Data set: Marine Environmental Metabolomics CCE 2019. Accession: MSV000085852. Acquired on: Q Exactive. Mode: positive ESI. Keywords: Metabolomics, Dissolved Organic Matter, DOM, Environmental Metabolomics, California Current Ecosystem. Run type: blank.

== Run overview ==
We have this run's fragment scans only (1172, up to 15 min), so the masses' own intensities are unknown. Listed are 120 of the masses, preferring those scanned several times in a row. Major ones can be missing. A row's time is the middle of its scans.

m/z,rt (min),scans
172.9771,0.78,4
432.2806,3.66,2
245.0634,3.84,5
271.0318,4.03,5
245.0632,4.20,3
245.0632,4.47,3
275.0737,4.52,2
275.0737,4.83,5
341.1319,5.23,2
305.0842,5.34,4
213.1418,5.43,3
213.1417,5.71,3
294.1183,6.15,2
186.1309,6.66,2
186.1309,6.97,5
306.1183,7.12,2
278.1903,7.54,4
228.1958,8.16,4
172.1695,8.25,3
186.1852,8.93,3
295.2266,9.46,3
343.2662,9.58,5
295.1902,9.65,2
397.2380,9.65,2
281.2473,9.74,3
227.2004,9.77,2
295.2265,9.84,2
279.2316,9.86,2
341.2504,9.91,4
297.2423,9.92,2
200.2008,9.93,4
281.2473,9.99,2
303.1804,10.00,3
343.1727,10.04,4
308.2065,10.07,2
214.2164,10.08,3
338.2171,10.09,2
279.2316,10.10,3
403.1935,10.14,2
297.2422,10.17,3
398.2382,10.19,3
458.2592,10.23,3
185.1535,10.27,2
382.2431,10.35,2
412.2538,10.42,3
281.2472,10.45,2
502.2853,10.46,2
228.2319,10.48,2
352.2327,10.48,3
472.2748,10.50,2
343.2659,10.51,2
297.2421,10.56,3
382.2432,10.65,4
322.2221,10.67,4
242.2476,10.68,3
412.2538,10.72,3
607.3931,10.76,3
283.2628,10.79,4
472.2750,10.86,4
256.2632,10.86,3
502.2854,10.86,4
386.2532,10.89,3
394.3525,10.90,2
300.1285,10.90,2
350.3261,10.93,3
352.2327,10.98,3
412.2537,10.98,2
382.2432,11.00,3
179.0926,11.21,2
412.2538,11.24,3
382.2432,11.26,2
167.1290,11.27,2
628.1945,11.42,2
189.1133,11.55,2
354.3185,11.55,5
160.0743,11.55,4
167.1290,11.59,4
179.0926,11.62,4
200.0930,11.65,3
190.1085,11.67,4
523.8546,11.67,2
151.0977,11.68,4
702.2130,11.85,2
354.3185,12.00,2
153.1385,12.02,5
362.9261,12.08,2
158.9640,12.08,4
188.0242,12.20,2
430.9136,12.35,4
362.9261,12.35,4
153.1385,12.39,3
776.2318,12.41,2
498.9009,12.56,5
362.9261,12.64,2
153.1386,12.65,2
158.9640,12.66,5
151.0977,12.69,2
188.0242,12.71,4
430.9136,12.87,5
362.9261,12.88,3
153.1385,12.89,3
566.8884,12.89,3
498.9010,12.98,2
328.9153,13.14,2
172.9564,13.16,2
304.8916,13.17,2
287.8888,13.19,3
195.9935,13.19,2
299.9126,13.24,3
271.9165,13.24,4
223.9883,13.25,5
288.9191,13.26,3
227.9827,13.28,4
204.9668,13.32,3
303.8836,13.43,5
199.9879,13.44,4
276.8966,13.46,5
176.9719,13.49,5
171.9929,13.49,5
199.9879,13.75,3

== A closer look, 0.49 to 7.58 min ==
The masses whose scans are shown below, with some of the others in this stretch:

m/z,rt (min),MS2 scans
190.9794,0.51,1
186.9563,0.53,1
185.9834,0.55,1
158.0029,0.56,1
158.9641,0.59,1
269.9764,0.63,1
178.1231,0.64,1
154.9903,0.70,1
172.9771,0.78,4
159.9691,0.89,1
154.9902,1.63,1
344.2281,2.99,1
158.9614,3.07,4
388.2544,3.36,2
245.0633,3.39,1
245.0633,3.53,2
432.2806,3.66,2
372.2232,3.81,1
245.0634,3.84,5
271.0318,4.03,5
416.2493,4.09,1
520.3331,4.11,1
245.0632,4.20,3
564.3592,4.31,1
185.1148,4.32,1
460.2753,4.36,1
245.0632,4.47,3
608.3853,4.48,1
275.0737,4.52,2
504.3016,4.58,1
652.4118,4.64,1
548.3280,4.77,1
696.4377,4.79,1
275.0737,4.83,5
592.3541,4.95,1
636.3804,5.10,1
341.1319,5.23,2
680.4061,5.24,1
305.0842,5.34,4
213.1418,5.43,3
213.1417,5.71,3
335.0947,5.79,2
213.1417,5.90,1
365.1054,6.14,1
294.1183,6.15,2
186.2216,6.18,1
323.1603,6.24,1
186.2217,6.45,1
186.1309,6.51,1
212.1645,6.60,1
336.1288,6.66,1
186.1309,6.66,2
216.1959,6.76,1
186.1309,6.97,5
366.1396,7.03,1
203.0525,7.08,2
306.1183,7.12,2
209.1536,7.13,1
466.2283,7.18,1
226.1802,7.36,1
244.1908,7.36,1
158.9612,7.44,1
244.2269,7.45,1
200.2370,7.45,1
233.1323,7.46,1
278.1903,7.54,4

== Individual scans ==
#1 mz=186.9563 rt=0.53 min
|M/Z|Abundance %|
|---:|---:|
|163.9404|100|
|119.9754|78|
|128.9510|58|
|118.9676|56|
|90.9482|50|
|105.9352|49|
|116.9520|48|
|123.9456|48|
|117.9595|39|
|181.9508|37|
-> Reads as inorganic or metal-containing ion. (p = 0.80)

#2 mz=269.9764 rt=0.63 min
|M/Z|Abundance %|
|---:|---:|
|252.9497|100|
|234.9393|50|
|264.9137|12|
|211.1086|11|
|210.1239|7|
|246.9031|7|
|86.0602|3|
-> Best ion formula, uncertain: C10H9BrNO3+. (p = 0.53).
Annotated peaks: 252.9497: C10H6BrO3+ (loss of NH3)

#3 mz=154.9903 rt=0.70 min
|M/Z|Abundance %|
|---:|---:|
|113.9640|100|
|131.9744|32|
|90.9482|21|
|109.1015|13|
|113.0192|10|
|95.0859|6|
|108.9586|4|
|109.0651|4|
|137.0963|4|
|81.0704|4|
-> Probably not a sample metabolite as such: iron adduct ion, FeC4H7N2O+. (p = 0.92)

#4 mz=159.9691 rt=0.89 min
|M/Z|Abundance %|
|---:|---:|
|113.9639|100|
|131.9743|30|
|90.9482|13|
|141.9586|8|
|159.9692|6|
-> Reads as inorganic or metal-containing ion. (p = 0.80)

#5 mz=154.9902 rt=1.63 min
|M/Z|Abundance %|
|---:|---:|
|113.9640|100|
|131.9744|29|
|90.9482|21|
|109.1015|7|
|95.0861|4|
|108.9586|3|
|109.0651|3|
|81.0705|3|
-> Probably not a sample metabolite as such: iron adduct ion, FeC4H7N2O+. (p = 0.92)

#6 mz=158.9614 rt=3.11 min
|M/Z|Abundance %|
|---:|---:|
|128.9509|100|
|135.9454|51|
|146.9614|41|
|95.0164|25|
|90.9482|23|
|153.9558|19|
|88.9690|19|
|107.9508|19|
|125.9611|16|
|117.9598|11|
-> Reads as salt cluster ion. (p = 0.80)

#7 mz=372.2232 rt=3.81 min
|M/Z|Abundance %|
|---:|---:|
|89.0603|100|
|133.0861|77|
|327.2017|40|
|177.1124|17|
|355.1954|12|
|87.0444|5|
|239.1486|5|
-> C15H34NO9+; most likely C15H30O9 as [M+NH4]+. No structure assigned. (p = 0.95). Class: Carboxylic acids and derivatives.
Ranked candidates for C15H30O9 [M+NH4]+: O=C(O)CCOCCOCCOCCOCCOCCOCCO, p=0.43; COC(=O)COCCOCCOCCOCCOCCOCCO, p=0.09; none of these, p=0.48
Annotated peaks: 327.2017: C14H31O8+ (loss of CH3NO); 239.1486: C10H23O6+; 177.1124: C8H17O4+; 133.0861: C6H13O3+; 89.0603: C4H9O2+; 87.0444: C4H7O2+

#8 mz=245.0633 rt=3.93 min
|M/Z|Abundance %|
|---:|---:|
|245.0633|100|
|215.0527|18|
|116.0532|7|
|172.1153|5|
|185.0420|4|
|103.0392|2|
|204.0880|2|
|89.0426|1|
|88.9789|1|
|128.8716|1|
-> Best ion formula, uncertain: C8H14NaO7+. (p = 0.53).
Ranked candidates for C8H14O7 [M+Na]+: acetyloxymethoxymethoxymethoxymethyl acetate, CC(=O)OCOCOCOCOC(C)=O, p=0.09; O=C(CCOCCC(=O)OCO)OCO (in silico), p=0.07; none of these, p=0.84
Annotated peaks: 245.0633: C8H14NaO7+ precursor; 215.0527: C7H12NaO6+ (loss of CH2O); 185.0420: C6H10NaO5+ (loss of C2H4O2); 103.0392: C4H7O3+

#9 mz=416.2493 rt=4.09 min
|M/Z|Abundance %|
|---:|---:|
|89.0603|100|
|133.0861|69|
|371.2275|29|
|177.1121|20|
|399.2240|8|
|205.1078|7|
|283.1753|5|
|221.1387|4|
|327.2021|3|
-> C17H38NO10+; most likely C17H34O10 as [M+NH4]+. No structure assigned. (p = 0.93).
Ranked candidates for C17H34O10 [M+NH4]+: O=COCCOCCOCCOCCOCCOCCOCCOCCO (in silico), p=0.20; none of these, p=0.80
Annotated peaks: 399.2240: C17H35O10+ (loss of NH3); 371.2275: C16H35O9+ (loss of CH3NO); 283.1753: C12H27O7+; 205.1078: C9H17O5+; 177.1121: C8H17O4+; 133.0861: C6H13O3+; 89.0603: C4H9O2+

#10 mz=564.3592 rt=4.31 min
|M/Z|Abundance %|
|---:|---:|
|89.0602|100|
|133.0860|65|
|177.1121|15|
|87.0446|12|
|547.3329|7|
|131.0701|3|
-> [M+NH4]+, C24H50O13, OCCOCCOCCOCCOCCOCCOCCOCCOCCOCCOCCOCCO, dodecaethylene glycol [level 2].
Annotated peaks: 547.3329: C24H51O13+ (loss of NH3); 177.1121: C8H17O4+ (piece *CCOCCOCCOCCO); 133.0860: C6H13O3+ (piece *CCOCCOCCO); 131.0701: C6H11O3+; 89.0602: C4H9O2+ (piece *CCOCCO); 87.0446: C4H7O2+

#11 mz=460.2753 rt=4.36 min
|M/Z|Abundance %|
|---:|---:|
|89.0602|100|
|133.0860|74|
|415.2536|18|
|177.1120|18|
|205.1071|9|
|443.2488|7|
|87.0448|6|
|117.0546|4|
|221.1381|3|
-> C19H42NO11+; most likely C19H38O11 as [M+NH4]+. No structure assigned. (p = 0.94).
Ranked candidates for C19H38O11 [M+NH4]+: O=COCCOCCOCCOCCOCCOCCOCCOCCOCCO (in silico), p=0.18; O=C(O)CCOCCOCCOCCOCCOCCOCCOCCOCCO, p=0.12; none of these, p=0.70
Annotated peaks: 443.2488: C19H39O11+ (loss of NH3); 415.2536: C18H39O10+ (loss of CH3NO); 205.1071: C9H17O5+; 177.1120: C8H17O4+; 133.0860: C6H13O3+; 89.0602: C4H9O2+; 87.0448: C4H7O2+

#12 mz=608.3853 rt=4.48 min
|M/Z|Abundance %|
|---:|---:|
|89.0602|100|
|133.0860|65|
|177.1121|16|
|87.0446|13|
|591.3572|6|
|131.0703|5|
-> Level 3: C26H54O14 | [M+NH4]+ | HO-PEG13-OH or isomer | OCCOCCOCCOCCOCCOCCOCCOCCOCCOCCOCCOCCOCCO.
Annotated peaks: 177.1121: C8H17O4+; 133.0860: C6H13O3+; 89.0602: C4H9O2+; 87.0446: C4H7O2+

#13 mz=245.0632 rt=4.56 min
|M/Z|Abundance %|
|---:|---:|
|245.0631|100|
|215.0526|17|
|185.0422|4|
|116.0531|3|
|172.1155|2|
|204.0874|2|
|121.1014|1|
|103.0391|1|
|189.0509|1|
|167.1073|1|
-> Best ion formula, uncertain: C8H14NaO7+. (p = 0.53).
Ranked candidates for C8H14O7 [M+Na]+: acetyloxymethoxymethoxymethoxymethyl acetate, CC(=O)OCOCOCOCOC(C)=O, p=0.09; O=C(CCOCCC(=O)OCO)OCO (in silico), p=0.07; none of these, p=0.84
Annotated peaks: 245.0631: C8H14NaO7+ precursor; 215.0526: C7H12NaO6+ (loss of CH2O); 185.0422: C6H10NaO5+ (loss of C2H4O2); 103.0391: C4H7O3+

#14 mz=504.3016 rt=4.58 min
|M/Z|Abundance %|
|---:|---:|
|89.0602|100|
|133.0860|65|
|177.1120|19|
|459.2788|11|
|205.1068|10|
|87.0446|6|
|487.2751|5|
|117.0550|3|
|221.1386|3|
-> C21H46NO12+; most likely C21H42O12 as [M+NH4]+. No structure assigned. (p = 0.98). Class: Carboxylic acids and derivatives.
Ranked candidates for C21H42O12 [M+NH4]+: O=C(O)CCOCCOCCOCCOCCOCCOCCOCCOCCOCCO, p=0.15; COC(=O)COCCOCCOCCOCCOCCOCCOCCOCCOCCO, p=0.07; none of these, p=0.78
Annotated peaks: 487.2751: C21H43O12+ (loss of NH3); 205.1068: C9H17O5+; 177.1120: C8H17O4+; 133.0860: C6H13O3+; 89.0602: C4H9O2+; 87.0446: C4H7O2+

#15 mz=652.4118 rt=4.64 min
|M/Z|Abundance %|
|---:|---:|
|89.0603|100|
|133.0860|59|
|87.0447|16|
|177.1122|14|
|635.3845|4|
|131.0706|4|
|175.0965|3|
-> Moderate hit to HO-PEG14-OH, OCCOCCOCCOCCOCCOCCOCCOCCOCCOCCOCCOCCOCCOCCO; C28H58O15 as [M+NH4]+. The formula is firmer than the structure.
Annotated peaks: 177.1122: C8H17O4+; 175.0965: C8H15O4+; 133.0860: C6H13O3+; 131.0706: C6H11O3+; 89.0603: C4H9O2+; 87.0447: C4H7O2+

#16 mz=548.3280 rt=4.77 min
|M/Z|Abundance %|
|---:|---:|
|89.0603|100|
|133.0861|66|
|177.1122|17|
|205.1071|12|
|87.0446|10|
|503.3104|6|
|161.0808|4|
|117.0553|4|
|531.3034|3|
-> C23H50NO13+; most likely C23H46O13 as [M+NH4]+. No structure assigned. (p = 0.99). Class: Carboxylic acids and derivatives.
Ranked candidates for C23H46O13 [M+NH4]+: O=C(O)CCOCCOCCOCCOCCOCCOCCOCCOCCOCCOCCO, p=0.20; COC(=O)COCCOCCOCCOCCOCCOCCOCCOCCOCCOCCO, p=0.12; O=COCCOCCOCCOCCOCCOCCOCCOCCOCCOCCOCCO (in silico), p=0.11; none of these, p=0.57
Annotated peaks: 205.1071: C9H17O5+; 177.1122: C8H17O4+; 161.0808: C7H13O4+; 133.0861: C6H13O3+; 89.0603: C4H9O2+; 87.0446: C4H7O2+

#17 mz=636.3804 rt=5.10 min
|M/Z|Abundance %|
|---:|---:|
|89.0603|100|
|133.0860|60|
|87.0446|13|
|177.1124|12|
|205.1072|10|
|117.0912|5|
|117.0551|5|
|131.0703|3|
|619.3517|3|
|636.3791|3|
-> C27H58NO15+; most likely C27H54O15 as [M+NH4]+. No structure assigned. (p = 0.98). Class: Carboxylic acids and derivatives.
Ranked candidates for C27H54O15 [M+NH4]+: O=C(O)CCOCCOCCOCCOCCOCCOCCOCCOCCOCCOCCOCCOCCO, p=0.18; COC(=O)COCCOCCOCCOCCOCCOCCOCCOCCOCCOCCOCCOCCO, p=0.13; O=COCCOCCOCCOCCOCCOCCOCCOCCOCCOCCOCCOCCOCCO (in silico), p=0.05; none of these, p=0.64
Annotated peaks: 636.3791: C27H58NO15+ precursor; 205.1072: C9H17O5+; 177.1124: C8H17O4+; 133.0860: C6H13O3+; 117.0912: C6H13O2+; 117.0551: C5H9O3+; 89.0603: C4H9O2+; 87.0446: C4H7O2+

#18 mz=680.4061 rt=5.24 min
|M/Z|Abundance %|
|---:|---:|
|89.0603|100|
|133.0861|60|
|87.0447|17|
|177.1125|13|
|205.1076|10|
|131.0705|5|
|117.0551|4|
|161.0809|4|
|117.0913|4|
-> C29H62NO16+; most likely C29H58O16 as [M+NH4]+. No structure assigned. (p = 0.84). Class: Carboxylic acids and derivatives.
Ranked candidates for C29H58O16 [M+NH4]+: O=C(O)CCOCCOCCOCCOCCOCCOCCOCCOCCOCCOCCOCCOCCOCCO, p=0.21; COC(=O)COCCOCCOCCOCCOCCOCCOCCOCCOCCOCCOCCOCCOCCO, p=0.11; O=COCCOCCOCCOCCOCCOCCOCCOCCOCCOCCOCCOCCOCCOCCO (in silico), p=0.04; none of these, p=0.64
Annotated peaks: 205.1076: C9H17O5+; 177.1125: C8H17O4+; 133.0861: C6H13O3+; 131.0705: C6H11O3+; 117.0551: C5H9O3+; 89.0603: C4H9O2+; 87.0447: C4H7O2+

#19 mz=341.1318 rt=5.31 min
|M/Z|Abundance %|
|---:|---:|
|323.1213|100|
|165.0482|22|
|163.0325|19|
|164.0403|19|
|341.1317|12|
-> Best ion formula, uncertain: C19H21N2O2S+. (p = 0.56).
Annotated peaks: 341.1317: C19H21N2O2S+ precursor; 323.1213: C19H19N2OS+ (loss of H2O); 165.0482: C8H9N2S+; 164.0403: C8H8N2S+•; 163.0325: C8H7N2S+

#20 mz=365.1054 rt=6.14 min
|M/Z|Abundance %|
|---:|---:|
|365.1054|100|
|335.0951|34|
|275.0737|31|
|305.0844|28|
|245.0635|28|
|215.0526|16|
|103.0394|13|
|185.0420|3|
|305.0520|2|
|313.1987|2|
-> Likely Melibiose, OCC1OC(OCC2OC(O)C(O)C(O)C2O)C(O)C(O)C1O or a close isomer (C12H22O11, [M+Na]+). (p = 0.75). Class: Organooxygen compounds.
Ranked candidates for C12H22O11 [M+Na]+: Melibiose, OCC1OC(OCC2OC(O)C(O)C(O)C2O)C(O)C(O)C1O, p=0.16; CC(=O)OCOCOCOCOCOCOCOCOC(C)=O, p=0.09; none of these, p=0.75
Annotated peaks: 365.1054: C12H22NaO11+ precursor; 335.0951: C11H20NaO10+ (loss of CH2O); 305.0844: C10H18NaO9+ (loss of C2H4O2); 275.0737: C9H16NaO8+ (loss of C3H6O3); 245.0635: C8H14NaO7+; 215.0526: C7H12NaO6+; 185.0420: C6H10NaO5+; 103.0394: C4H7O3+

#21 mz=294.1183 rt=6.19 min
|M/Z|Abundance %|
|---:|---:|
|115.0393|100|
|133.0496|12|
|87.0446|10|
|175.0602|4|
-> C11H20NO8+; most likely C11H16O8 as [M+NH4]+. No structure assigned. (p = 0.84).
Ranked candidates for C11H16O8 [M+NH4]+: CC(=O)OC(C)C(=O)OC(C)C(=O)OC(C)C(=O)O, p=0.16; CC(=O)OCOC(=O)CCCC(=O)OCOC(C)=O (in silico), p=0.05; 1,1,1-triacetyloxypropan-2-yl acetate, CC(=O)OC(C)C(OC(C)=O)(OC(C)=O)OC(C)=O, p=0.03; none of these, p=0.76
Annotated peaks: 175.0602: C7H11O5+; 133.0496: C5H9O4+; 115.0393: C5H7O3+; 87.0446: C4H7O2+

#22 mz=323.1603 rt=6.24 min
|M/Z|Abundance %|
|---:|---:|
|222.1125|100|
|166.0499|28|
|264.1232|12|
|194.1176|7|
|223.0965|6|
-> Best ion formula, uncertain: C16H23N2O5+. (p = 0.84).
Annotated peaks: 264.1232: C14H18NO4+ (loss of C2H5NO); 223.0965: C12H15O4+; 222.1125: C12H16NO3+; 194.1176: C11H16NO2+; 166.0499: C8H8NO3+

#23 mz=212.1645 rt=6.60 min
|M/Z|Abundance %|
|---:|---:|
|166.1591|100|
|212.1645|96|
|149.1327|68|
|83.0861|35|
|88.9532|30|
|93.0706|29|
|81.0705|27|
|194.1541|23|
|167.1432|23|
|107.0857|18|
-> Ion formula C12H22NO2+; adduct and structure open. (p = 1.00).
Annotated peaks: 212.1645: C12H22NO2+ precursor; 194.1541: C12H20NO+ (loss of H2O); 167.1432: C11H19O+ (loss of CH3NO); 166.1591: C11H20N+ (loss of CH2O2); 149.1327: C11H17+ (loss of CH5NO2); 107.0857: C8H11+; 93.0706: C7H9+; 83.0861: C6H11+; 81.0705: C6H9+

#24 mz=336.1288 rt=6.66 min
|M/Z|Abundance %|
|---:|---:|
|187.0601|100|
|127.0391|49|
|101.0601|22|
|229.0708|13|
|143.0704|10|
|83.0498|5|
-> Ion formula C13H22NO9+; adduct and structure open. (p = 0.96). Class: Carboxylic acids and derivatives.
Annotated peaks: 229.0708: C10H13O6+; 187.0601: C8H11O5+; 143.0704: C7H11O3+; 127.0391: C6H7O3+; 101.0601: C5H9O2+; 83.0498: C5H7O+

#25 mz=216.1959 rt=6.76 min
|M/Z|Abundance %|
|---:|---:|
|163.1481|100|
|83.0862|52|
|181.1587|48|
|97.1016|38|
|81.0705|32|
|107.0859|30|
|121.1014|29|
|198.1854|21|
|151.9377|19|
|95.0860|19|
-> Ion formula C12H26NO2+; adduct and structure open. (p = 1.00).
Annotated peaks: 198.1854: C12H24NO+ (loss of H2O); 181.1587: C12H21O+ (loss of H2O + NH3); 163.1481: C12H19+ (loss of 2 H2O + NH3); 121.1014: C9H13+; 107.0859: C8H11+; 97.1016: C7H13+; 95.0860: C7H11+; 83.0862: C6H11+; 81.0705: C6H9+

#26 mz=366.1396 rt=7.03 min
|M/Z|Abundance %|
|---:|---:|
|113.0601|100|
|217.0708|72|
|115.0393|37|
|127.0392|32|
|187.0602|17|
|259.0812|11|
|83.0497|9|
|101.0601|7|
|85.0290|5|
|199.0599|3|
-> C14H24NO10+; most likely C14H20O10 as [M+NH4]+. No structure assigned. (p = 0.97). Class: Carboxylic acids and derivatives.
Annotated peaks: 259.0812: C11H15O7+; 217.0708: C9H13O6+; 187.0602: C8H11O5+; 127.0392: C6H7O3+; 115.0393: C5H7O3+; 113.0601: C6H9O2+; 101.0601: C5H9O2+; 85.0290: C4H5O2+; 83.0497: C5H7O+

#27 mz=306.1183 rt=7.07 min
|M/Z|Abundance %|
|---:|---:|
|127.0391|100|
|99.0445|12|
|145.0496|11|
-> Ion formula C12H20NO8+; adduct and structure open. (p = 0.99).
Annotated peaks: 145.0496: C6H9O4+; 127.0391: C6H7O3+; 99.0445: C5H7O2+

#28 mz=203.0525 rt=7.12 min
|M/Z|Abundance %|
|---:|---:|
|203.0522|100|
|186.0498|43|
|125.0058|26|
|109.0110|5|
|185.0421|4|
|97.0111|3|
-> Neutral formula C12H10OS ([M+H]+); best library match Diphenylsulfoxide, SMILES O=S(c1ccccc1)c1ccccc1.
Annotated peaks: 203.0522: C12H11OS+ precursor; 186.0498: C12H10S+•; 185.0421: C12H9S+ (loss of H2O); 125.0058: C6H5OS+ (piece *S(=O)c1ccccc1); 109.0110: C6H5S+ (loss of C6H6O); 97.0111: C5H5S+

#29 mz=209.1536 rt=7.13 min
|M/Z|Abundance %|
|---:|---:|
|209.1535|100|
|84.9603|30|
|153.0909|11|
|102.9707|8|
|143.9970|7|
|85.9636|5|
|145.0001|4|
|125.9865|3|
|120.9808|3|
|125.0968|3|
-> Ion formula C13H21O2+; adduct and structure open. This scan alone may not settle the call.

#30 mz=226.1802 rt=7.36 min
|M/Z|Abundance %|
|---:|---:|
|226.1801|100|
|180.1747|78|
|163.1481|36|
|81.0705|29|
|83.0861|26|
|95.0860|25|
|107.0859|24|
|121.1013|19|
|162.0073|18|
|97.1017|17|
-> Level 3: related to the [M+H-H2O]+ ion of Brassylic acid, O=C(O)CCCCCCCCCCCC(=O)O, with +HN -O (-0.9840 Da). (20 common, 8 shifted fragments) That gives C13H24NO2+. The link is tentative.
Annotated peaks: 226.1801: C13H24NO2+ precursor; 180.1747: C12H22N+ (loss of CH2O2); 163.1481: C12H19+ (loss of CH5NO2); 121.1013: C9H13+; 107.0859: C8H11+; 97.1017: C7H13+; 95.0860: C7H11+; 83.0861: C6H11+; 81.0705: C6H9+

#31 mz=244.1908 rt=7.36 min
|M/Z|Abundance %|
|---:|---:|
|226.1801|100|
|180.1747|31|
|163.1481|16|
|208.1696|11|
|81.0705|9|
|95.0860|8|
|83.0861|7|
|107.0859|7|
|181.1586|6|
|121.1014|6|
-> C13H26NO3+; most likely C13H25NO3 as [M+H]+. No structure assigned. (p = 0.99).
Ranked candidates for C13H25NO3 [M+H]+: 13-amino-13-oxotridecanoic acid, NC(=O)CCCCCCCCCCCC(=O)O (in silico), p=0.21; none of these, p=0.79
Annotated peaks: 226.1801: C13H24NO2+ (loss of H2O); 208.1696: C13H22NO+ (loss of 2 H2O); 181.1586: C12H21O+ (loss of CH5NO2); 180.1747: C12H22N+ (loss of CH2O2 + H2O); 163.1481: C12H19+; 121.1014: C9H13+; 107.0859: C8H11+; 95.0860: C7H11+; 83.0861: C6H11+; 81.0705: C6H9+

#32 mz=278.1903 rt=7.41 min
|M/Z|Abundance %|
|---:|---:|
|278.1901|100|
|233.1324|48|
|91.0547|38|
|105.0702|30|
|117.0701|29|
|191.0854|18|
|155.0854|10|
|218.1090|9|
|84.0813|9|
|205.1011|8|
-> Amitriptyline, C20H23N, [M+H]+, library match (level 2). SMILES c1cccc2c1C(=CCCN(C)C)c1ccccc1CC2. (Benzenoids > Dibenzocycloheptenes).
Annotated peaks: 278.1901: C20H24N+ precursor; 233.1324: C18H17+ (loss of C2H7N); 218.1090: C17H14+•; 205.1011: C16H13+ (piece *C=C1c2ccccc2CCc2ccccc21); 191.0854: C15H11+ (loss of C5H13N); 155.0854: C12H11+; 117.0701: C9H9+; 105.0702: C8H9+; 91.0547: C7H7+ benzyl/tropylium; 84.0813: C5H10N+

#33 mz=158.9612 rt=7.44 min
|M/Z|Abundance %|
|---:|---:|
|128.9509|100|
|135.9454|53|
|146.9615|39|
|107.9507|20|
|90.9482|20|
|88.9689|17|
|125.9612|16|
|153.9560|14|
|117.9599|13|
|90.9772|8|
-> Reads as inorganic or metal-containing ion. (p = 0.80)

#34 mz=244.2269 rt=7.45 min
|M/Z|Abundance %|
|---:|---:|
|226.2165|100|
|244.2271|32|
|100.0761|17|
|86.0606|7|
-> C14H30NO2+; most likely C14H29NO2 as [M+H]+. No structure assigned. (p = 0.95).
Annotated peaks: 244.2271: C14H30NO2+ precursor; 226.2165: C14H28NO+ (loss of H2O); 100.0761: C5H10NO+; 86.0606: C4H8NO+

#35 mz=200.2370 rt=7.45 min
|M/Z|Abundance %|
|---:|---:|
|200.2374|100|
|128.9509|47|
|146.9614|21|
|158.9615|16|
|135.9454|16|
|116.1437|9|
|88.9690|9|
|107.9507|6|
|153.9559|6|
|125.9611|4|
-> Best ion formula, uncertain: C13H30N+. This spectrum alone may not be enough to confirm it. Some main peaks are unassigned, so the spectrum may be mixed.

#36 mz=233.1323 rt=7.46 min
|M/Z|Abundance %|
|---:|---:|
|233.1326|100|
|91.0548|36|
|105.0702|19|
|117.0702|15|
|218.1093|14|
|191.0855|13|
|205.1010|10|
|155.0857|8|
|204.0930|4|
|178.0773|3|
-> Ion formula C18H17+; adduct and structure open. (p = 1.00).
Annotated peaks: 233.1326: C18H17+ precursor; 218.1093: C17H14+•; 205.1010: C16H13+ (loss of C2H4); 204.0930: C16H12+•; 191.0855: C15H11+ (loss of C3H6); 155.0857: C12H11+ (loss of C6H6); 117.0702: C9H9+; 105.0702: C8H9+; 91.0548: C7H7+

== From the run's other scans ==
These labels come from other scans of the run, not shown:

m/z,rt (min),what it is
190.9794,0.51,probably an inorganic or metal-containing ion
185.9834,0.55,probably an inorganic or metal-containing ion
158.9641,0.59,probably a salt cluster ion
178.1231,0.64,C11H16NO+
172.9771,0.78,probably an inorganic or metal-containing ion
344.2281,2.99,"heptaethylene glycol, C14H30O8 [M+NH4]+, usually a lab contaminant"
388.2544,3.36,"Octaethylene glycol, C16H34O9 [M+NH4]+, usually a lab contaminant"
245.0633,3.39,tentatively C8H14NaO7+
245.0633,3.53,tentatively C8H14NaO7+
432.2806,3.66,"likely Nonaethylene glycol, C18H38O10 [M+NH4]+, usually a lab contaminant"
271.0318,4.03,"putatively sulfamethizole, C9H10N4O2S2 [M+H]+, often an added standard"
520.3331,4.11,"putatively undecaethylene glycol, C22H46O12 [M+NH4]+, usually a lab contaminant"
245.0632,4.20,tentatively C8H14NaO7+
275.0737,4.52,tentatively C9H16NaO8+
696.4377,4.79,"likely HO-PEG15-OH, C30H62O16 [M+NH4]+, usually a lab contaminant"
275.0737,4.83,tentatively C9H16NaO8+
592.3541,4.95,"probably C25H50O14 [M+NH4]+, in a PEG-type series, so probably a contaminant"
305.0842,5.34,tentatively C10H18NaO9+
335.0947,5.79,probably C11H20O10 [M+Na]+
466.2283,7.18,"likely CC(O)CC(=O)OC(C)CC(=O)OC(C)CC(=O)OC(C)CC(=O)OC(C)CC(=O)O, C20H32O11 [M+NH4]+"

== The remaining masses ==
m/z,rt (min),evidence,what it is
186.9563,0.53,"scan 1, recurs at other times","probably an inorganic or metal-containing ion (perhaps background, or a peak's tail)"
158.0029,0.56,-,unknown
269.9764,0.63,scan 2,tentatively C10H9BrNO3+
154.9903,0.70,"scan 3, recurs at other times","probably an iron adduct ion (perhaps background, or a peak's tail)"
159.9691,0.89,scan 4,probably an inorganic or metal-containing ion
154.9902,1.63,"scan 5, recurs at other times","probably an iron adduct ion (perhaps background, or a peak's tail)"
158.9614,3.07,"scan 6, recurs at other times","probably a salt cluster ion (perhaps background, or a peak's tail)"
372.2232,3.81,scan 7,"probably C15H30O9 [M+NH4]+, in a PEG-type series, so probably a contaminant"
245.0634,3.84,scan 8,tentatively C8H14NaO7+
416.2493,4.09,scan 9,"probably C17H34O10 [M+NH4]+, in a PEG-type series, so probably a contaminant"
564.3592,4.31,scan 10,"putatively dodecaethylene glycol, C24H50O13 [M+NH4]+, usually a lab contaminant"
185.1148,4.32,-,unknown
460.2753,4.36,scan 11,"probably C19H38O11 [M+NH4]+, in a PEG-type series, so probably a contaminant"
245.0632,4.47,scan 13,tentatively C8H14NaO7+
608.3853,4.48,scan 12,"tentatively HO-PEG13-OH or an isomer, C26H54O14 [M+NH4]+, usually a lab contaminant"
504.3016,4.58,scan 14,"probably C21H42O12 [M+NH4]+, in a PEG-type series, so probably a contaminant"
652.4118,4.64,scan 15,"tentatively HO-PEG14-OH or an isomer, C28H58O15 [M+NH4]+, usually a lab contaminant"
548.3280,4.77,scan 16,"probably C23H46O13 [M+NH4]+, in a PEG-type series, so probably a contaminant"
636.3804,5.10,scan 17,"probably C27H54O15 [M+NH4]+, in a PEG-type series, so probably a contaminant"
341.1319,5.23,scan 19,tentatively C19H21N2O2S+
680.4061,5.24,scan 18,"probably C29H58O16 [M+NH4]+, in a PEG-type series, so probably a contaminant"
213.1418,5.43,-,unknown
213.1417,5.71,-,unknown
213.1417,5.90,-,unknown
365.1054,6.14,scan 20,"likely Melibiose or an isomer, C12H22O11 [M+Na]+"
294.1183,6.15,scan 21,probably C11H16O8 [M+NH4]+
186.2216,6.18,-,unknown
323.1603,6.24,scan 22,tentatively C16H23N2O5+
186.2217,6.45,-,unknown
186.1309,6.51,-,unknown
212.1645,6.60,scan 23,C12H22NO2+
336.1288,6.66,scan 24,C13H22NO9+
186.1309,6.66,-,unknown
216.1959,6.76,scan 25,C12H26NO2+
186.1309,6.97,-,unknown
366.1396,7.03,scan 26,probably C14H20O10 [M+NH4]+
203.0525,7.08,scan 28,"putatively Diphenylsulfoxide, C12H10OS [M+H]+, usually a lab contaminant"
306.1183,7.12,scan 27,C12H20NO8+
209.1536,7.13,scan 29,probably C13H21O2+
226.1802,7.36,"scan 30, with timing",probably [M+H-H2O]+ of the molecule that gives 244.1908 (C13H25NO3)
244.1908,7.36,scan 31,probably C13H25NO3 [M+H]+
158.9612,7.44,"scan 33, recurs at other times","probably an inorganic or metal-containing ion (perhaps background, or a peak's tail)"
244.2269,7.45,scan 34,probably C14H29NO2 [M+H]+
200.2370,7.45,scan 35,tentatively C13H30N+ (the spectrum may be mixed)
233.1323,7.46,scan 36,C18H17+
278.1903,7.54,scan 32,"putatively Amitriptyline, C20H23N [M+H]+"

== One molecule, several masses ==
- At 7.36 min, 2 masses probably come from one molecule, C13H25NO3: 244.1908 [M+H]+ and 226.1802 [M+H-H2O]+.